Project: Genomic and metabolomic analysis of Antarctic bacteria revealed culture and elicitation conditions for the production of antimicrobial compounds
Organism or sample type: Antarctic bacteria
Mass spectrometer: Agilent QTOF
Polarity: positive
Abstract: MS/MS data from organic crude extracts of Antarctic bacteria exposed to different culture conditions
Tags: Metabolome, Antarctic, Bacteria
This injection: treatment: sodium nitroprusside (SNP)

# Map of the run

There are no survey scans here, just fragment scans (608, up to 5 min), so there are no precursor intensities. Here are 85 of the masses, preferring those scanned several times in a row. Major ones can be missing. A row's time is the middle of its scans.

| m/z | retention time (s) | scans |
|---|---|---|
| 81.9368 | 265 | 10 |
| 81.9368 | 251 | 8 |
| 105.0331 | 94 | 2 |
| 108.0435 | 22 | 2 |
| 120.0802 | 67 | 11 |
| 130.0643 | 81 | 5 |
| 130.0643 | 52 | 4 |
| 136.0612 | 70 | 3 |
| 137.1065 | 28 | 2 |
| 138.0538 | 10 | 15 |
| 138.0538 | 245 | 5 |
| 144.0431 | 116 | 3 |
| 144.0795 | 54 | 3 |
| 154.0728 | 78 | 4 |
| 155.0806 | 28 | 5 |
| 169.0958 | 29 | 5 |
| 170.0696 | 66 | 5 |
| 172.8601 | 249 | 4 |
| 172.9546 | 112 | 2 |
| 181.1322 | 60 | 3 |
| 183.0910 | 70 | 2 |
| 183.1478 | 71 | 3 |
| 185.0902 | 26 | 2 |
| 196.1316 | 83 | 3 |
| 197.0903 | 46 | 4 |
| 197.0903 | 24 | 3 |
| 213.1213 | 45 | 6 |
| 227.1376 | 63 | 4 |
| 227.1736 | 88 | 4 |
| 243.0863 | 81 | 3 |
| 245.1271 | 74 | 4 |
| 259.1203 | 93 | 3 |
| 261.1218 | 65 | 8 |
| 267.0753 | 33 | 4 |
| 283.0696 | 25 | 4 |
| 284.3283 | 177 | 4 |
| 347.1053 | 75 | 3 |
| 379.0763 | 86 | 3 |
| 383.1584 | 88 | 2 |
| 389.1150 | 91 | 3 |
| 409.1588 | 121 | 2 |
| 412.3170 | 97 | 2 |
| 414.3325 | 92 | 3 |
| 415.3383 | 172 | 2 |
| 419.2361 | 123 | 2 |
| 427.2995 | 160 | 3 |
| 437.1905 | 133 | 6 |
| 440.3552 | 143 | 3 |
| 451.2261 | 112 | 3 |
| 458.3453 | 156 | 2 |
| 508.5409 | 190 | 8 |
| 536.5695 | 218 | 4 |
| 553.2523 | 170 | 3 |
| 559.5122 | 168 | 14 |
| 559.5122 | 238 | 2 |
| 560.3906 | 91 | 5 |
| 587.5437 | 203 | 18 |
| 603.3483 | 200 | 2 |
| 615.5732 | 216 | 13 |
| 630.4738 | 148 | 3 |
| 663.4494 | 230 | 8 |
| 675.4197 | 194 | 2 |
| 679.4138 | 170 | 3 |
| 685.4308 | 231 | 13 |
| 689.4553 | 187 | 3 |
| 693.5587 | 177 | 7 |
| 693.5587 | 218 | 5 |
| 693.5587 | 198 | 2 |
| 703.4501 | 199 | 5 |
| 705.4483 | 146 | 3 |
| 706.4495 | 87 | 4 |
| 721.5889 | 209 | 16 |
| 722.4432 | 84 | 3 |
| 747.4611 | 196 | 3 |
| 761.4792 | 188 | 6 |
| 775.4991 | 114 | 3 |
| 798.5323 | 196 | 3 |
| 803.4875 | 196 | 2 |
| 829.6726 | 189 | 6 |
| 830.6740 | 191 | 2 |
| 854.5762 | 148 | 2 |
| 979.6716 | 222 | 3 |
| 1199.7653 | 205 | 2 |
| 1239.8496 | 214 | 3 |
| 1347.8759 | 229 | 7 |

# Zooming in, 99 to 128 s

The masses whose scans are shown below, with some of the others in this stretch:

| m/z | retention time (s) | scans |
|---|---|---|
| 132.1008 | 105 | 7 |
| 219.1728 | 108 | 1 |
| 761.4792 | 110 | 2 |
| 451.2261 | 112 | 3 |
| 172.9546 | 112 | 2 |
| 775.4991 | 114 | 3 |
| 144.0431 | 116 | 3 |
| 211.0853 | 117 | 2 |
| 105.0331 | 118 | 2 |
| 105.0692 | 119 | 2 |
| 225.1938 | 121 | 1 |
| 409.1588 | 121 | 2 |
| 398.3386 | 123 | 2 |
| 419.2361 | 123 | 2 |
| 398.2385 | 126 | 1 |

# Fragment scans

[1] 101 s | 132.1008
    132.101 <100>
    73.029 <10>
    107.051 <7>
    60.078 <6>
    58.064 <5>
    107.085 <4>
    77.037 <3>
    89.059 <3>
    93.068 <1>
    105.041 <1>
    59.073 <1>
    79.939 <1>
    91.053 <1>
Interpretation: Ion formula C6H14NO2+; adduct and structure open. A better scan would help confirm this.

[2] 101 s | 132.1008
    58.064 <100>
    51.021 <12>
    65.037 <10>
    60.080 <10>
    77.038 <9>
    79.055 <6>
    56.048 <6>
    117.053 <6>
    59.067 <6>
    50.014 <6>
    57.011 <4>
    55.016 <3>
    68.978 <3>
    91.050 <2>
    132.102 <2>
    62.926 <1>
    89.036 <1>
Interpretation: Ion formula C6H14NO2+; adduct and structure open. A better scan would help confirm this.
Ranked candidates: 30% Alanine betaine, CC(C(=O)[O-])[N+](C)(C)C as [M+H]+; 6% (2-methoxy-2-oxoethyl)-trimethylazanium, COC(=O)C[N+](C)(C)C as [M]+; 4% Beta-alanine betaine, C[N+](C)(C)CCC(=O)[O-] as [M+H]+; 3% (3-hydroxy-2-oxopropyl)-trimethylazanium, C[N+](C)(C)CC(=O)CO as [M]+; 57% other
Fragment ions: 51.021 C4H3+; 56.048 C3H6N+ (loss of C3H8O2); 58.064 C3H8N+ (loss of C3H6O2); 60.080 C3H10N+ (loss of C3H4O2); 65.037 C5H5+; 79.055 C6H7+ (loss of 2 H2O + NH3); 132.102 C6H14NO2+ precursor

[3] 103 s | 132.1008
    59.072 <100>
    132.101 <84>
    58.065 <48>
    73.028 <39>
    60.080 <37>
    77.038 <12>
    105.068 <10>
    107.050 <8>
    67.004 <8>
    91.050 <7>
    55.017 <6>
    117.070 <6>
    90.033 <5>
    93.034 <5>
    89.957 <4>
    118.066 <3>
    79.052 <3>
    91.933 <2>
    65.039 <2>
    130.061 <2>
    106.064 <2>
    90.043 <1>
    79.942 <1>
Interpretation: C6H14NO2+; most likely C6H13NO2 as [M+H]+. No structure assigned.
Ranked candidates for C6H13NO2 [M+H]+: 54% Beta-alanine betaine, C[N+](C)(C)CCC(=O)[O-]; 46% other
Fragment ions: 55.017 C3H3O+; 58.065 C3H8N+ (loss of C3H6O2); 60.080 C3H10N+ (loss of C3H4O2); 73.028 C3H5O2+ (loss of C3H9N); 132.101 C6H14NO2+ precursor

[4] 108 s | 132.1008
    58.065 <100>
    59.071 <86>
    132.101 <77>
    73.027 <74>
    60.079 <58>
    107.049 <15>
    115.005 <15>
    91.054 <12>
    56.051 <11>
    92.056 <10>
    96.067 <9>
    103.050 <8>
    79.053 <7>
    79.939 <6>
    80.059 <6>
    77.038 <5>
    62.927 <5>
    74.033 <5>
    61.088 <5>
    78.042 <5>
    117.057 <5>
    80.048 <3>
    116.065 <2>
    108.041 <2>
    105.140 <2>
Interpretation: Ion formula C6H14NO2+; adduct and structure open. A better scan would help confirm this.
Ranked candidates: 17% (2-hydroxy-3-oxopropyl)-trimethylazanium, C[N+](C)(C)CC(O)C=O as [M]+; 13% Beta-alanine betaine, C[N+](C)(C)CCC(=O)[O-] as [M+H]+; 70% other
Fragment ions: 58.065 C3H8N+ (loss of C3H6O2); 60.079 C3H10N+ (loss of C3H4O2); 73.027 C3H5O2+ (loss of C3H9N); 79.053 C6H7+ (loss of 2 H2O + NH3); 132.101 C6H14NO2+ precursor

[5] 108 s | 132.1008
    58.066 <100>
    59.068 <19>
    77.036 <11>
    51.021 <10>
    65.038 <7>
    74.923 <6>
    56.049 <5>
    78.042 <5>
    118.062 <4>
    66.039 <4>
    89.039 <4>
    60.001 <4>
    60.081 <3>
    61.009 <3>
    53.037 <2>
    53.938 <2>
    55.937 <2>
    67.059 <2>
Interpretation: Ion formula C6H14NO2+; adduct and structure open. A better scan would help confirm this.
Ranked candidates: 30% Alanine betaine, CC(C(=O)[O-])[N+](C)(C)C as [M+H]+; 6% (2-methoxy-2-oxoethyl)-trimethylazanium, COC(=O)C[N+](C)(C)C as [M]+; 4% Beta-alanine betaine, C[N+](C)(C)CCC(=O)[O-] as [M+H]+; 3% (3-hydroxy-2-oxopropyl)-trimethylazanium, C[N+](C)(C)CC(=O)CO as [M]+; 57% other
Fragment ions: 56.049 C3H6N+ (loss of C3H8O2); 58.066 C3H8N+ (loss of C3H6O2); 65.038 C5H5+

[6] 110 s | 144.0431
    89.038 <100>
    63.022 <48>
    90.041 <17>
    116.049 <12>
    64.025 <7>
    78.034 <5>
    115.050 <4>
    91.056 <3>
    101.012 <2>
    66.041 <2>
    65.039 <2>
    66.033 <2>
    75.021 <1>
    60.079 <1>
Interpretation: Ion formula C9H6NO+; adduct and structure open.
Fragment ions: 63.022 C5H3+ (loss of C4H3NO); 78.034 C5H4N+ (loss of C4H2O); 89.038 C7H5+ (loss of C2HNO); 116.049 C8H6N+ (loss of CO)

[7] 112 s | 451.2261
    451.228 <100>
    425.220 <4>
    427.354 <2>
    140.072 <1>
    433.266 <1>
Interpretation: Ion formula C22H36NaO8+; adduct and structure open. Another ion of the same compound would help confirm this.

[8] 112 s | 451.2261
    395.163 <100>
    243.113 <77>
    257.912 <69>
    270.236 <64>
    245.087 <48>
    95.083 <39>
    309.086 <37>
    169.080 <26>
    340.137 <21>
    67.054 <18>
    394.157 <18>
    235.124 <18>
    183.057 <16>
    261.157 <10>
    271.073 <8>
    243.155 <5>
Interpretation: C22H36NaO8+; most likely C22H36O8 as [M+Na]+. No structure assigned. Another ion of the same compound would help confirm this.
Fragment ions: 67.054 C5H7+; 243.155 C11H24NaO4+; 395.163 C18H28NaO8+ (loss of C4H8)

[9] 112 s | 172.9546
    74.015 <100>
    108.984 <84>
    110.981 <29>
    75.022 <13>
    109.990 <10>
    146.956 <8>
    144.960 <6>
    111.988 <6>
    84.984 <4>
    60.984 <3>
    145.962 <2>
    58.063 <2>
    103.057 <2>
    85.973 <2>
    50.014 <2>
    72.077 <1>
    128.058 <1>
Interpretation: Ion formula probably C7H3Cl2O+.
Ranked candidates for C7H4Cl2O2 [M+H-H2O]+: 45% 2,6-dichlorobenzoic acid, O=C(O)c1c(Cl)cccc1Cl; 55% other
Fragment ions: 84.984 C4H2Cl+ (loss of C3HClO); 144.960 C6H3Cl2+ (loss of CO)

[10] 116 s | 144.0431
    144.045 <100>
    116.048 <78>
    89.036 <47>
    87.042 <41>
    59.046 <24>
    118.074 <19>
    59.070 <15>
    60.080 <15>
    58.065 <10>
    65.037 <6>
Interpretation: Ion formula C9H6NO+; adduct and structure open. A better scan would help confirm this.

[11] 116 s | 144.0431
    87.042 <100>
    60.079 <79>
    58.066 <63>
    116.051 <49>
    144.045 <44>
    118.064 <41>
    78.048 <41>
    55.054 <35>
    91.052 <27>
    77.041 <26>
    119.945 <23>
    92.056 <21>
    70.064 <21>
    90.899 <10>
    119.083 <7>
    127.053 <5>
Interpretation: Ion formula probably C9H6NO+. A better scan would help confirm this. Much of the strong signal is not assigned to this ion.

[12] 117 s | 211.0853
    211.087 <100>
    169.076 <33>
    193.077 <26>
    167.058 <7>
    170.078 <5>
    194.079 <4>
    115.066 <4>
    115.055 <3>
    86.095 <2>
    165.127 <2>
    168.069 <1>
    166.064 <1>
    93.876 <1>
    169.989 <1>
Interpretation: Likely 1-acetyl beta carboline, CC(=O)c1nccc2c1[nH]c1ccccc12 (C13H10N2O, [M+H]+). Class: Harmala alkaloids. A better scan would help confirm this.
Ranked candidates for C13H10N2O [M+H]+: 88% 1-acetyl beta carboline, CC(=O)c1nccc2c1[nH]c1ccccc12; 12% other
Fragment ions: 115.055 C9H7+ (loss of C4H4N2O); 169.076 C11H9N2+ (loss of C2H2O); 193.077 C13H9N2+ (loss of H2O); 211.087 C13H11N2O+ precursor

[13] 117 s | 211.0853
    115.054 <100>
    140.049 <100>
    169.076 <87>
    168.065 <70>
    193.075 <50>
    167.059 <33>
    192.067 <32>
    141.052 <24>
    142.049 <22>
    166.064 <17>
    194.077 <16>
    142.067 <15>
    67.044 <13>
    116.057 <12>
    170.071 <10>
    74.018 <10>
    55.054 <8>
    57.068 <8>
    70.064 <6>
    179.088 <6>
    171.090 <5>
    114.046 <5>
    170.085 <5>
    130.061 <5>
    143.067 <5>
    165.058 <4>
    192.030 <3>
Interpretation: C13H11N2O+; most likely C13H10N2O as [M+H]+. No structure assigned.
Fragment ions: 115.054 C9H7+ (loss of C4H4N2O); 140.049 C10H6N+ (loss of C3H5NO); 166.064 C12H8N+ (loss of CH3NO); 167.059 C11H7N2+ (loss of C2H4O); 169.076 C11H9N2+ (loss of C2H2O); 193.075 C13H9N2+ (loss of H2O)

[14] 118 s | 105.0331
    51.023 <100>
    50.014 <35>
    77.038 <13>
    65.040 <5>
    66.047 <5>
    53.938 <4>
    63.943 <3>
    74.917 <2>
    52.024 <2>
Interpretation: Ion formula probably C7H5O+.
Fragment ions: 51.023 C4H3+ (loss of C3H2O); 77.038 C6H5+ (loss of CO)

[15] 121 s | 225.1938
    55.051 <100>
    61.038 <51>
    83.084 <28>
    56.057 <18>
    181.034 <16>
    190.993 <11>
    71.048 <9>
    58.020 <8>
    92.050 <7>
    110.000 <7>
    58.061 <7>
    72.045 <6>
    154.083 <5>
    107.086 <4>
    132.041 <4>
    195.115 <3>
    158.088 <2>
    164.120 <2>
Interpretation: Ion formula C13H25N2O+; adduct and structure open. A better scan would help confirm this. Much of the strong signal is not assigned to this ion.

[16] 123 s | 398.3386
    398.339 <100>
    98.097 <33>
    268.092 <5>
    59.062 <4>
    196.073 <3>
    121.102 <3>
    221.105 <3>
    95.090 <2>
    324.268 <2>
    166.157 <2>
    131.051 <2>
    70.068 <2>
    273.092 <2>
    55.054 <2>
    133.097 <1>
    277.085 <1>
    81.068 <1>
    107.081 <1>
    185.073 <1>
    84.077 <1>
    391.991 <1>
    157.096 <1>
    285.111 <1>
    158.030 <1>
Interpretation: C27H44NO+; most likely C27H43NO as [M+H]+. No structure assigned. Class: Steroids and steroid derivatives.
Ranked candidates for C27H43NO [M+H]+: 43% Solanidine, CC1CCC2C(C)C3C(CC4C5CC=C6CC(O)CCC6(C)C5CCC43C)N2C1; 6% CC1CCC2C(C)C3C(CC4C5CCC6=CC(O)CCC6(C)C5CCC43C)N2C1; 51% other
Fragment ions: 55.054 C4H7+; 98.097 C6H12N+; 121.102 C9H13+; 166.157 C11H20N+; 324.268 C23H34N+ (loss of C4H10O); 398.339 C27H44NO+ precursor

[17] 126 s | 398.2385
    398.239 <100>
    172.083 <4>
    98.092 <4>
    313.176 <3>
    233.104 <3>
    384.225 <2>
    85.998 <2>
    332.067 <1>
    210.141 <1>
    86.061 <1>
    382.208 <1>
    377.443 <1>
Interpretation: Tentatively CC(C)(C)C(=O)Nc1cc(NC(=O)C(C)(C)C)cc(NC(=O)C(C)(C)C)c1 (C21H33N3O3, [M+Na]+). Another ion of the same compound would help confirm this.
Fragment ions: 86.061 C4H8NO+; 172.083 C8H11N3Na+; 382.208 C20H29N3NaO3+ (loss of CH4); 384.225 C20H31N3NaO3+ (loss of CH2); 398.239 C21H33N3NaO3+ precursor

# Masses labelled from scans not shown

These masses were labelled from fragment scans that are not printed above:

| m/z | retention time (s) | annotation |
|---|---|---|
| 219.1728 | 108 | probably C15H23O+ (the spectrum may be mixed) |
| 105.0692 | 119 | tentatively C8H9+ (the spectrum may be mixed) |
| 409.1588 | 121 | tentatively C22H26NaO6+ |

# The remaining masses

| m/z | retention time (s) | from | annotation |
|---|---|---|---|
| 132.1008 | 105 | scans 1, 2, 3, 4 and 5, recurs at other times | probably C6H13NO2 [M+H]+ (perhaps background, or a peak's tail) |
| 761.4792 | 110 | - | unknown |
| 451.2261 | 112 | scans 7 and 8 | probably C22H36O8 [M+Na]+ |
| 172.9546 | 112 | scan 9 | tentatively C7H3Cl2O+ |
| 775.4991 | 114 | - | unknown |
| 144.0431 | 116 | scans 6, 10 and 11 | C9H6NO+ |
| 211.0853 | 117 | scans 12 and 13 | likely 1-acetyl beta carboline, C13H10N2O [M+H]+ |
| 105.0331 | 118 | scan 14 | tentatively C7H5O+ |
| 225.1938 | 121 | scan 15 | probably C13H25N2O+ (the spectrum may be mixed) |
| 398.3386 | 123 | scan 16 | probably C27H43NO [M+H]+ |
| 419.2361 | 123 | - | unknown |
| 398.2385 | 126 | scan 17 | tentatively CC(C)(C)C(=O)Nc1cc(NC(=O)C(C)(C)C)cc(NC(=O)C(C)(C)C)c1, C21H33N3O3 [M+Na]+, usually a lab contaminant |